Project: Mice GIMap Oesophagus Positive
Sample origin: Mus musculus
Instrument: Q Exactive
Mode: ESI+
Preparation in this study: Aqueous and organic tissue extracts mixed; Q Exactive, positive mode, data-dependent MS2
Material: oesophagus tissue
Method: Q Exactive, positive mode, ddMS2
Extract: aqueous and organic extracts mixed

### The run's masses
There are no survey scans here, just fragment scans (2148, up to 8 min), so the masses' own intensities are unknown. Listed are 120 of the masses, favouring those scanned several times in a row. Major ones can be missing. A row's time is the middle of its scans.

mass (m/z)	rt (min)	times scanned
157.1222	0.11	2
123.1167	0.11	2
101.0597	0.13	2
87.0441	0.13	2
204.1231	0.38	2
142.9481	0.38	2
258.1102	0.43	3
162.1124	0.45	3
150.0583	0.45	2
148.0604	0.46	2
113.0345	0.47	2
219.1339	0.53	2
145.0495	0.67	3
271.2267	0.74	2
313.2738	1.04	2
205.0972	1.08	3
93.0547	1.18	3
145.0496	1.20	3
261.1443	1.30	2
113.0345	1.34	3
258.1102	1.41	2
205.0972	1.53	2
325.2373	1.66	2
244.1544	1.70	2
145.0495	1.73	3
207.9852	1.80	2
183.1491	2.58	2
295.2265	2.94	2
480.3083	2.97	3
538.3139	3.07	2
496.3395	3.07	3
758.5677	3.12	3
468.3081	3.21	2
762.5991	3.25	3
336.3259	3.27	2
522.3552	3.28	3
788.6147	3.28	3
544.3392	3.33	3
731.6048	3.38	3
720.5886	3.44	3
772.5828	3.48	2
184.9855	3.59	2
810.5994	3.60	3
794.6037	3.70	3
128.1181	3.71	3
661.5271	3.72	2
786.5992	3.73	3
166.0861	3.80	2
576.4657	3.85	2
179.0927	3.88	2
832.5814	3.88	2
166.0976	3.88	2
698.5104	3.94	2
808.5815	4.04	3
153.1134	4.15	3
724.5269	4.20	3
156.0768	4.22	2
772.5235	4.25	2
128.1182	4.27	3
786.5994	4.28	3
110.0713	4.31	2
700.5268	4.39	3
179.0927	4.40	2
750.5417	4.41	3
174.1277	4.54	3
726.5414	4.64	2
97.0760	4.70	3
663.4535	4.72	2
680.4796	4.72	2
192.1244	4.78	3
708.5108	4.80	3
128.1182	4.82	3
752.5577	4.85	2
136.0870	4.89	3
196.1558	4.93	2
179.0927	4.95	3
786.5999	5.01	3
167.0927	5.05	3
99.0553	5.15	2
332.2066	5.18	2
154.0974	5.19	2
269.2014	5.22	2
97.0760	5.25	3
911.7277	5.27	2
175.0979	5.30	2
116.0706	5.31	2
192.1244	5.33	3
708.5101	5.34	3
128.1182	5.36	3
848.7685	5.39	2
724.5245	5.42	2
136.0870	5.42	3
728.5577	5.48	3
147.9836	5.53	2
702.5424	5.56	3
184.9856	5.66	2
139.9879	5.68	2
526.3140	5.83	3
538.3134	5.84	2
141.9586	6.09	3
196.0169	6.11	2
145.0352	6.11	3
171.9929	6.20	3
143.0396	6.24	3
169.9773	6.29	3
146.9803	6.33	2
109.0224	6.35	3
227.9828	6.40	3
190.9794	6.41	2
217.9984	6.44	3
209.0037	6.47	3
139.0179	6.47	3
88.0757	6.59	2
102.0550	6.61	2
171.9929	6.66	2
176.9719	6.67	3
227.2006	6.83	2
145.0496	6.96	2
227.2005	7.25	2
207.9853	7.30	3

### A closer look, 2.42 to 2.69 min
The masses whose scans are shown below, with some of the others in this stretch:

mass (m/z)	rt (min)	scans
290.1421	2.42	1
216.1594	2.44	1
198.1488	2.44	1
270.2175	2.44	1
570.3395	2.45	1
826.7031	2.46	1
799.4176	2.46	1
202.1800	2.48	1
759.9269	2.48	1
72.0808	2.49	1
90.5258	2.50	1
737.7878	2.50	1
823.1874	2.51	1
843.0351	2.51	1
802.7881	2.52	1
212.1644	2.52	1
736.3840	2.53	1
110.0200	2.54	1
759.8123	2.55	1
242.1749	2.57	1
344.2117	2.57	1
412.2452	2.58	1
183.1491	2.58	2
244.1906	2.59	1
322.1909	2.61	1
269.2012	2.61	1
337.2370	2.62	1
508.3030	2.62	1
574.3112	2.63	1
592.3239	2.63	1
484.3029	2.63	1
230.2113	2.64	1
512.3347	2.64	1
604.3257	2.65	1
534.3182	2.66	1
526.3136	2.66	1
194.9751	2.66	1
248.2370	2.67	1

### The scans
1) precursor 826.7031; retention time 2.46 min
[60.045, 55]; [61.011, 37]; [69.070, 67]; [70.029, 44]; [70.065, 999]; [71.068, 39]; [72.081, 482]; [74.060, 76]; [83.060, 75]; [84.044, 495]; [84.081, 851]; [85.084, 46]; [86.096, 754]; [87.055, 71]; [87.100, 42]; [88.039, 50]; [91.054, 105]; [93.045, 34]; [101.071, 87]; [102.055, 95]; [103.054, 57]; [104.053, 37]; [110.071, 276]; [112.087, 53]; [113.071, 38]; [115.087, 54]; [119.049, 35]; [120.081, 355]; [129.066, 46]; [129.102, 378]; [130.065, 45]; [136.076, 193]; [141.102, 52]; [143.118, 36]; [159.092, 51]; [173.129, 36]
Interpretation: Fragments with one fitting formula: 159.092 C10H11N2+, 141.102 C7H13N2O+, 136.076 C8H10NO+, 129.102 C6H13N2O+, 120.081 C8H10N+, 115.087 C5H11N2O+, 112.087 C5H10N3+, 110.071 C5H8N3+, 103.054 C8H7+, 102.055 C4H8NO2+, 101.071 C4H9N2O+, 91.054 C7H7+, 88.039 C3H6NO2+, 87.055 C3H7N2O+, 86.096 C5H12N+, 84.081 C5H10N+, 84.044 C4H6NO+, 83.060 C4H7N2+, 74.060 C3H8NO+, 72.081 C4H10N+, 70.065 C4H8N+, 69.070 C5H9+, 60.045 C2H6NO+.

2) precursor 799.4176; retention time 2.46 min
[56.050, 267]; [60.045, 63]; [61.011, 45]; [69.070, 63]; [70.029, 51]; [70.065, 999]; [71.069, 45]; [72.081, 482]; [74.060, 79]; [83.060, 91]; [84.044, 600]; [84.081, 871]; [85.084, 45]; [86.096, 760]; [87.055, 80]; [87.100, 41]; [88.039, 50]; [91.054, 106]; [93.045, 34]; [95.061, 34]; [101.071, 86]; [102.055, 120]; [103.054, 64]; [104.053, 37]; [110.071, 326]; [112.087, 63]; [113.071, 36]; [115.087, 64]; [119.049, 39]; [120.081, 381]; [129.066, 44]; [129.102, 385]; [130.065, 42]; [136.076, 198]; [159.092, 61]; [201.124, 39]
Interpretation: Fragments with one fitting formula: 159.092 C10H11N2+, 136.076 C8H10NO+, 129.102 C6H13N2O+, 120.081 C8H10N+, 115.087 C5H11N2O+, 112.087 C5H10N3+, 110.071 C5H8N3+, 103.054 C8H7+, 102.055 C4H8NO2+, 101.071 C4H9N2O+, 91.054 C7H7+, 88.039 C3H6NO2+, 87.055 C3H7N2O+, 86.096 C5H12N+, 84.081 C5H10N+, 84.044 C4H6NO+, 83.060 C4H7N2+, 74.060 C3H8NO+, 72.081 C4H10N+, 70.065 C4H8N+, 70.029 C3H4NO+, 69.070 C5H9+, 60.045 C2H6NO+, 56.050 C3H6N+.

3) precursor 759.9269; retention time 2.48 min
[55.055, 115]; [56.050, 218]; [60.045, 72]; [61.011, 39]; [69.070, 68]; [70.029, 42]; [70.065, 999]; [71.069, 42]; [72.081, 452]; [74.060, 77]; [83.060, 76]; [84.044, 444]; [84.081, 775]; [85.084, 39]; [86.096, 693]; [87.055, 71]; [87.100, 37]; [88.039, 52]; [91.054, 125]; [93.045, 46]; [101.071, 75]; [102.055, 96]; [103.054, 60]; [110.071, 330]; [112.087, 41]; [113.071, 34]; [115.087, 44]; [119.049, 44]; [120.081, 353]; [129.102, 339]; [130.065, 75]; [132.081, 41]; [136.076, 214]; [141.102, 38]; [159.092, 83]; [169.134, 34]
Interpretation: Fragments with one fitting formula: 159.092 C10H11N2+, 136.076 C8H10NO+, 130.065 C9H8N+, 129.102 C6H13N2O+, 120.081 C8H10N+, 110.071 C5H8N3+, 103.054 C8H7+, 102.055 C4H8NO2+, 101.071 C4H9N2O+, 91.054 C7H7+, 88.039 C3H6NO2+, 87.055 C3H7N2O+, 86.096 C5H12N+, 84.081 C5H10N+, 84.044 C4H6NO+, 83.060 C4H7N2+, 74.060 C3H8NO+, 72.081 C4H10N+, 70.065 C4H8N+, 69.070 C5H9+, 60.045 C2H6NO+, 56.050 C3H6N+, 55.055 C4H7+.

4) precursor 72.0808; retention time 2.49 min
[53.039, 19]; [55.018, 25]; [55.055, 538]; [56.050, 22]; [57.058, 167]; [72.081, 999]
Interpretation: The ion is C4H10N+.
Peak formulas, by exact mass:
55.055 C4H7+ (NH3 lost)
56.050 C3H6N+ (CH4 lost)
72.081 C4H10N+ precursor

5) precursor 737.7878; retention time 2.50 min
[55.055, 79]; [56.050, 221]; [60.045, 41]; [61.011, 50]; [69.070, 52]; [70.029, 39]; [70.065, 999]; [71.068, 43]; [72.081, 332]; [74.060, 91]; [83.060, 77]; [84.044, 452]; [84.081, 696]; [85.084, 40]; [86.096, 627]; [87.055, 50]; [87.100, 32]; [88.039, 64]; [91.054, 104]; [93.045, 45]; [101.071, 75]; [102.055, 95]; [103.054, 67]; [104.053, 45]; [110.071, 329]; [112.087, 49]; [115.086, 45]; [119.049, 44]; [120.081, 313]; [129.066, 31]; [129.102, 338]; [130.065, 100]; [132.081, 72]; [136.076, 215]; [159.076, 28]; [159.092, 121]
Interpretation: Fragments with one fitting formula: 159.092 C10H11N2+, 136.076 C8H10NO+, 132.081 C9H10N+, 130.065 C9H8N+, 129.102 C6H13N2O+, 120.081 C8H10N+, 110.071 C5H8N3+, 103.054 C8H7+, 102.055 C4H8NO2+, 101.071 C4H9N2O+, 91.054 C7H7+, 88.039 C3H6NO2+, 87.055 C3H7N2O+, 86.096 C5H12N+, 84.081 C5H10N+, 84.044 C4H6NO+, 83.060 C4H7N2+, 74.060 C3H8NO+, 72.081 C4H10N+, 70.065 C4H8N+, 69.070 C5H9+, 56.050 C3H6N+, 55.055 C4H7+.

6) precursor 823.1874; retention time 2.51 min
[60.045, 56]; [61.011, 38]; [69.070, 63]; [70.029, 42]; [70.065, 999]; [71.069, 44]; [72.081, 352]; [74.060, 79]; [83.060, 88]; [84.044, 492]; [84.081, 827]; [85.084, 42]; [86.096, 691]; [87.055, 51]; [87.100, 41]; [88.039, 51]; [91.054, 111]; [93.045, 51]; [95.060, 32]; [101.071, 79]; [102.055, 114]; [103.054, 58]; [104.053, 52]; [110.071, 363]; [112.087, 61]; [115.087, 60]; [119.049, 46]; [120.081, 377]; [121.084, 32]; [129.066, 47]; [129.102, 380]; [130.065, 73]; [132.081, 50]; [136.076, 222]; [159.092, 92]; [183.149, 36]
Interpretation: Fragments with one fitting formula: 159.092 C10H11N2+, 136.076 C8H10NO+, 130.065 C9H8N+, 129.102 C6H13N2O+, 120.081 C8H10N+, 115.087 C5H11N2O+, 112.087 C5H10N3+, 110.071 C5H8N3+, 103.054 C8H7+, 102.055 C4H8NO2+, 101.071 C4H9N2O+, 93.045 C5H5N2+, 91.054 C7H7+, 88.039 C3H6NO2+, 87.055 C3H7N2O+, 86.096 C5H12N+, 84.081 C5H10N+, 84.044 C4H6NO+, 83.060 C4H7N2+, 74.060 C3H8NO+, 72.081 C4H10N+, 70.065 C4H8N+, 69.070 C5H9+, 60.045 C2H6NO+.

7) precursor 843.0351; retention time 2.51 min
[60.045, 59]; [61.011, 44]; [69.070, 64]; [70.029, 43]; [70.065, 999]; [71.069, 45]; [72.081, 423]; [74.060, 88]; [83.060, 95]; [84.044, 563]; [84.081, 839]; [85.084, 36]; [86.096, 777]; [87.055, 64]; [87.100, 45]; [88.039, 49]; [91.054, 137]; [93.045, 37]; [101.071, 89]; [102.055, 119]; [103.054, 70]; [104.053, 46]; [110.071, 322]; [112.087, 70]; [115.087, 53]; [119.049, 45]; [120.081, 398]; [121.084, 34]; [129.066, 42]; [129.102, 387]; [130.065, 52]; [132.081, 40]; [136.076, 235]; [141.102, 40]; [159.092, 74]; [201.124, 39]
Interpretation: Fragments with one fitting formula: 159.092 C10H11N2+, 136.076 C8H10NO+, 130.065 C9H8N+, 129.102 C6H13N2O+, 120.081 C8H10N+, 115.087 C5H11N2O+, 112.087 C5H10N3+, 110.071 C5H8N3+, 103.054 C8H7+, 102.055 C4H8NO2+, 101.071 C4H9N2O+, 91.054 C7H7+, 87.055 C3H7N2O+, 86.096 C5H12N+, 84.081 C5H10N+, 84.044 C4H6NO+, 83.060 C4H7N2+, 74.060 C3H8NO+, 72.081 C4H10N+, 70.065 C4H8N+, 69.070 C5H9+, 60.045 C2H6NO+.

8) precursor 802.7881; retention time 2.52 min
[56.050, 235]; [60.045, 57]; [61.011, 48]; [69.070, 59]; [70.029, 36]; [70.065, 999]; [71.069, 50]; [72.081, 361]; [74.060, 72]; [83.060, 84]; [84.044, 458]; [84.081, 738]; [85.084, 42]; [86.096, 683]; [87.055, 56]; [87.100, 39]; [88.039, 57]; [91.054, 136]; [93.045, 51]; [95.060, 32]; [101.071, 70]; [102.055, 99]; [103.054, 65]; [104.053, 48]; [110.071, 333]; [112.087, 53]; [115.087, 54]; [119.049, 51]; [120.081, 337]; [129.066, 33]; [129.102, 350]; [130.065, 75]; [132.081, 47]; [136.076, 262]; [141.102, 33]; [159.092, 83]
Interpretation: Fragments with one fitting formula: 159.092 C10H11N2+, 136.076 C8H10NO+, 130.065 C9H8N+, 129.102 C6H13N2O+, 120.081 C8H10N+, 115.087 C5H11N2O+, 112.087 C5H10N3+, 110.071 C5H8N3+, 103.054 C8H7+, 102.055 C4H8NO2+, 101.071 C4H9N2O+, 93.045 C5H5N2+, 91.054 C7H7+, 88.039 C3H6NO2+, 87.055 C3H7N2O+, 86.096 C5H12N+, 84.081 C5H10N+, 84.044 C4H6NO+, 83.060 C4H7N2+, 74.060 C3H8NO+, 72.081 C4H10N+, 70.065 C4H8N+, 69.070 C5H9+, 60.045 C2H6NO+, 56.050 C3H6N+.

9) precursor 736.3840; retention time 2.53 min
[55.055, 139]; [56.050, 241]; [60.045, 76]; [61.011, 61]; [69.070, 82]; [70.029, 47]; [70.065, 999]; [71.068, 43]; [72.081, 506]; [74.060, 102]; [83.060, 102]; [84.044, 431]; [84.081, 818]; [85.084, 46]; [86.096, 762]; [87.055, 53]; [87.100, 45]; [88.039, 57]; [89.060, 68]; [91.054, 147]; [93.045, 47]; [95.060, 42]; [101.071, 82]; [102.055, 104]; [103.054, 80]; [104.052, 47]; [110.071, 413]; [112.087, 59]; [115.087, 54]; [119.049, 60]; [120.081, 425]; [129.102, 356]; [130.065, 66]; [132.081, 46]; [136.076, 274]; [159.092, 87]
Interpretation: Fragments with one fitting formula: 159.092 C10H11N2+, 136.076 C8H10NO+, 130.065 C9H8N+, 129.102 C6H13N2O+, 120.081 C8H10N+, 115.087 C5H11N2O+, 112.087 C5H10N3+, 110.071 C5H8N3+, 103.054 C8H7+, 102.055 C4H8NO2+, 101.071 C4H9N2O+, 91.054 C7H7+, 89.060 C4H9O2+, 88.039 C3H6NO2+, 87.055 C3H7N2O+, 86.096 C5H12N+, 84.081 C5H10N+, 84.044 C4H6NO+, 83.060 C4H7N2+, 74.060 C3H8NO+, 72.081 C4H10N+, 70.065 C4H8N+, 69.070 C5H9+, 60.045 C2H6NO+, 56.050 C3H6N+, 55.055 C4H7+.

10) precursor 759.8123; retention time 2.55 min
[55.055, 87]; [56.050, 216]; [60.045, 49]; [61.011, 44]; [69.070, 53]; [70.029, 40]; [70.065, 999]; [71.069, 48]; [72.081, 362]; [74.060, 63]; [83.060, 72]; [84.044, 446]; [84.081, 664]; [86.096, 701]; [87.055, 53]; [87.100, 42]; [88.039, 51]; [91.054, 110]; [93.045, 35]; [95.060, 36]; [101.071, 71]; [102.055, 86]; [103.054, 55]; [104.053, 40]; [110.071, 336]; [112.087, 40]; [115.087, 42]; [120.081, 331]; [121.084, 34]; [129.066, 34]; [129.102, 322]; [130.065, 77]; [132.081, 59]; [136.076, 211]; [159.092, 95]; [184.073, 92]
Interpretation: Fragments with one fitting formula: 159.092 C10H11N2+, 136.076 C8H10NO+, 132.081 C9H10N+, 130.065 C9H8N+, 129.102 C6H13N2O+, 120.081 C8H10N+, 110.071 C5H8N3+, 103.054 C8H7+, 102.055 C4H8NO2+, 101.071 C4H9N2O+, 91.054 C7H7+, 88.039 C3H6NO2+, 87.055 C3H7N2O+, 86.096 C5H12N+, 84.081 C5H10N+, 84.044 C4H6NO+, 83.060 C4H7N2+, 74.060 C3H8NO+, 72.081 C4H10N+, 70.065 C4H8N+, 69.070 C5H9+, 56.050 C3H6N+, 55.055 C4H7+.

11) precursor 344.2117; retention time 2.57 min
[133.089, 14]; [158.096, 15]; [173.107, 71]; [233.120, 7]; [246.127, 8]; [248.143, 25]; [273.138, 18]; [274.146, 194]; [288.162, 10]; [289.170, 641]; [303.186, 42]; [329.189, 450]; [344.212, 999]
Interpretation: The ion is C23H26N3+.
Peak formulas, by exact mass:
173.107 C11H13N2+
274.146 C19H18N2+•
289.170 C20H21N2+ (C3H5N lost)
303.186 C21H23N2+ (C2H3N lost)
329.189 C22H23N3+•
344.212 C23H26N3+ precursor

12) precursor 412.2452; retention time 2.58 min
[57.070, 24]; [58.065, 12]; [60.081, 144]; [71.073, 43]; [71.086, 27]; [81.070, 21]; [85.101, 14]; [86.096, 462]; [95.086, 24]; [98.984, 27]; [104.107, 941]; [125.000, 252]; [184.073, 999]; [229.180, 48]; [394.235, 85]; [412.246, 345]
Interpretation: lysophosphatidylcholine; LPC 10:0; C18H38NO7P; [M+H]+.
Peak formulas, by exact mass:
60.081 C3H10N+
86.096 C5H12N+
104.107 C5H14NO+
125.000 C2H6O4P+
184.073 C5H15NO4P+
229.180 C13H25O3+
394.235 C18H37NO6P+ (H2O lost)
412.246 C18H39NO7P+ precursor

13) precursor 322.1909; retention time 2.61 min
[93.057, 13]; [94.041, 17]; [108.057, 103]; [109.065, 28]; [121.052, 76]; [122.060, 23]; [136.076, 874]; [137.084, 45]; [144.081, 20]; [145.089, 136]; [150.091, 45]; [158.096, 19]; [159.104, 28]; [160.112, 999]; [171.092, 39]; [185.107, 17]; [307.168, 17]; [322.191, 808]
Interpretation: The ion is C20H24N3O+.
Peak formulas, by exact mass:
108.057 C7H8O+•
136.076 C8H10NO+
145.089 C10H11N+•
150.091 C9H12NO+
160.112 C11H14N+
322.191 C20H24N3O+ precursor

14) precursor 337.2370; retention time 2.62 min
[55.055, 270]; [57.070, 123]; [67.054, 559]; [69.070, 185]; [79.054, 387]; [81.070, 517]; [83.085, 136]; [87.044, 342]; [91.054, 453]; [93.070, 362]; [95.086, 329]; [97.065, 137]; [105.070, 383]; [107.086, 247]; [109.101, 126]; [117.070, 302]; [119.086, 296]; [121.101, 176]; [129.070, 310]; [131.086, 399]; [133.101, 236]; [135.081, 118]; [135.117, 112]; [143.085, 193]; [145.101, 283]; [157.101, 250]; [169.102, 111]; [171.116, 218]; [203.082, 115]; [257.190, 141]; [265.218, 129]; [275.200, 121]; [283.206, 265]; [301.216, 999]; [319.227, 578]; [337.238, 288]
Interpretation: The ion is C20H33O4+.
Peak formulas, by exact mass:
55.055 C4H7+
57.070 C4H9+
67.054 C5H7+
69.070 C5H9+
79.054 C6H7+
81.070 C6H9+
83.085 C6H11+
87.044 C4H7O2+
91.054 C7H7+
93.070 C7H9+
95.086 C7H11+
97.065 C6H9O+
105.070 C8H9+
107.086 C8H11+
109.101 C8H13+
117.070 C9H9+
119.086 C9H11+
121.101 C9H13+
129.070 C10H9+
131.086 C10H11+
133.101 C10H13+
135.081 C9H11O+
135.117 C10H15+
143.085 C11H11+
145.101 C11H13+
157.101 C12H13+
169.102 C13H13+
171.116 C13H15+
257.190 C18H25O+
275.200 C18H27O2+ (C2H6O2 lost)
283.206 C20H27O+ (3 H2O lost)
301.216 C20H29O2+ (2 H2O lost)
319.227 C20H31O3+ (H2O lost)
337.238 C20H33O4+ precursor

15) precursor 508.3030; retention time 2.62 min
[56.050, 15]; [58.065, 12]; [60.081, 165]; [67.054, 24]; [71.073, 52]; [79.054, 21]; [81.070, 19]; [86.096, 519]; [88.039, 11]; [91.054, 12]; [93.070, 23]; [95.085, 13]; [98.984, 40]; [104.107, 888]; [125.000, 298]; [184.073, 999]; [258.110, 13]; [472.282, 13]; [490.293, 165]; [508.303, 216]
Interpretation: Ion C24H47NO8P+, likely [M+H]+ of C24H46NO8P; structure open.
Peak formulas, by exact mass:
60.081 C3H10N+
86.096 C5H12N+
98.984 H4O4P+
104.107 C5H14NO+
125.000 C2H6O4P+
184.073 C5H15NO4P+
490.293 C24H45NO7P+ (H2O lost)
508.303 C24H47NO8P+ precursor

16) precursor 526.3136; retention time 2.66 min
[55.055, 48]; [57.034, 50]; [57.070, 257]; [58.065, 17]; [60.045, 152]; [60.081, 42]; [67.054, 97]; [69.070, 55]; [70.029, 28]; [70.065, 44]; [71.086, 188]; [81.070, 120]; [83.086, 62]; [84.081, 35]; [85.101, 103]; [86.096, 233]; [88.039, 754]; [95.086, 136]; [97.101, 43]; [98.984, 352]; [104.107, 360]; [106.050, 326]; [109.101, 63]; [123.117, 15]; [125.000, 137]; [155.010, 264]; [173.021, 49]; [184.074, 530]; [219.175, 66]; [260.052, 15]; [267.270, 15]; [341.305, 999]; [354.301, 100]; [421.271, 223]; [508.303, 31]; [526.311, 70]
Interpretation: A weak lead: LPS 18:0, C24H48NO9P, [M+H]+.
Peak formulas, by exact mass:
55.055 C4H7+
57.034 C3H5O+
57.070 C4H9+
60.045 C2H6NO+
60.081 C3H10N+
67.054 C5H7+
69.070 C5H9+
70.065 C4H8N+
71.086 C5H11+
81.070 C6H9+
83.086 C6H11+
85.101 C6H13+
86.096 C5H12N+
88.039 C3H6NO2+
95.086 C7H11+
97.101 C7H13+
98.984 H4O4P+
104.107 C5H14NO+
106.050 C3H8NO3+
109.101 C8H13+
125.000 C2H6O4P+
155.010 C3H8O5P+
173.021 C3H10O6P+
184.074 C5H15NO4P+
219.175 C15H23O+
341.305 C21H41O3+
354.301 C21H40NO3+
421.271 C21H42O6P+
526.311 C24H49NO9P+ precursor

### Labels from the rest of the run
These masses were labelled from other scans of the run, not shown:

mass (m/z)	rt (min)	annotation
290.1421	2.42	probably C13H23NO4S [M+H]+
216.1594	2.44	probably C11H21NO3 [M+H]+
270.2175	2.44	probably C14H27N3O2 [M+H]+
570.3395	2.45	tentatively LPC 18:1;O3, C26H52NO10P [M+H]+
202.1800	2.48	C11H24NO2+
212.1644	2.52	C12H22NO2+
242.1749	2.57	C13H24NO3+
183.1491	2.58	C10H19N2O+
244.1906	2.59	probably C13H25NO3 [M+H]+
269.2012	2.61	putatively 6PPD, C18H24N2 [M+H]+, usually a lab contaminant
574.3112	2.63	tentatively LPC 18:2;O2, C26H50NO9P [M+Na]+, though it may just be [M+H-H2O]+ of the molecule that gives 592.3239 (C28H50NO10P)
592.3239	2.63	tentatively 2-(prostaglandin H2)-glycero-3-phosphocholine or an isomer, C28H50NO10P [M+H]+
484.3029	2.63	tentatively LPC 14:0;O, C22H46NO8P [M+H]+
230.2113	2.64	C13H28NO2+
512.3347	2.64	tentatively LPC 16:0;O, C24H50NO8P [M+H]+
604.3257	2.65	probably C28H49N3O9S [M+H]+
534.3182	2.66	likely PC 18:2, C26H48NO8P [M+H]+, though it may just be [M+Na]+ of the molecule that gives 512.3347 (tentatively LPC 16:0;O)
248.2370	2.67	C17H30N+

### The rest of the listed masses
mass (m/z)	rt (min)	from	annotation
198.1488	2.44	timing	probably [M+H-H2O]+ of the molecule that gives 216.1594 (C11H21NO3)
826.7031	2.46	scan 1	unlabelled
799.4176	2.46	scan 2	unlabelled
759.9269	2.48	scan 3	unlabelled
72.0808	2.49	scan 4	C4H10N+
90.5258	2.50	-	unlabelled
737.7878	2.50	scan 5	unlabelled
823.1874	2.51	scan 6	unlabelled
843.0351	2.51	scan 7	unlabelled
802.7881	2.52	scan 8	unlabelled
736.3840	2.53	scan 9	unlabelled
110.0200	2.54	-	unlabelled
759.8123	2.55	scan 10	unlabelled
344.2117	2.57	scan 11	C23H26N3+
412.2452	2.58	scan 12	LPC 10:0, C18H38NO7P [M+H]+
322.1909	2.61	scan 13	C20H24N3O+
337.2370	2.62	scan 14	C20H33O4+
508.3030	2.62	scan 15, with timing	probably [M+H-H2O]+ of the molecule that gives 526.3136 (tentatively LPS 18:0)
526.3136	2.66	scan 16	tentatively LPS 18:0, C24H48NO9P [M+H]+
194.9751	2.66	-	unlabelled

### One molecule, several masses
- At 2.44 min, 2 masses probably come from one molecule, C11H21NO3: 216.1594 [M+H]+ and 198.1488 [M+H-H2O]+.
- At 2.66 min, 2 masses probably come from one molecule, tentatively LPS 18:0 (C24H48NO9P): 526.3136 [M+H]+ and 508.3030 [M+H-H2O]+.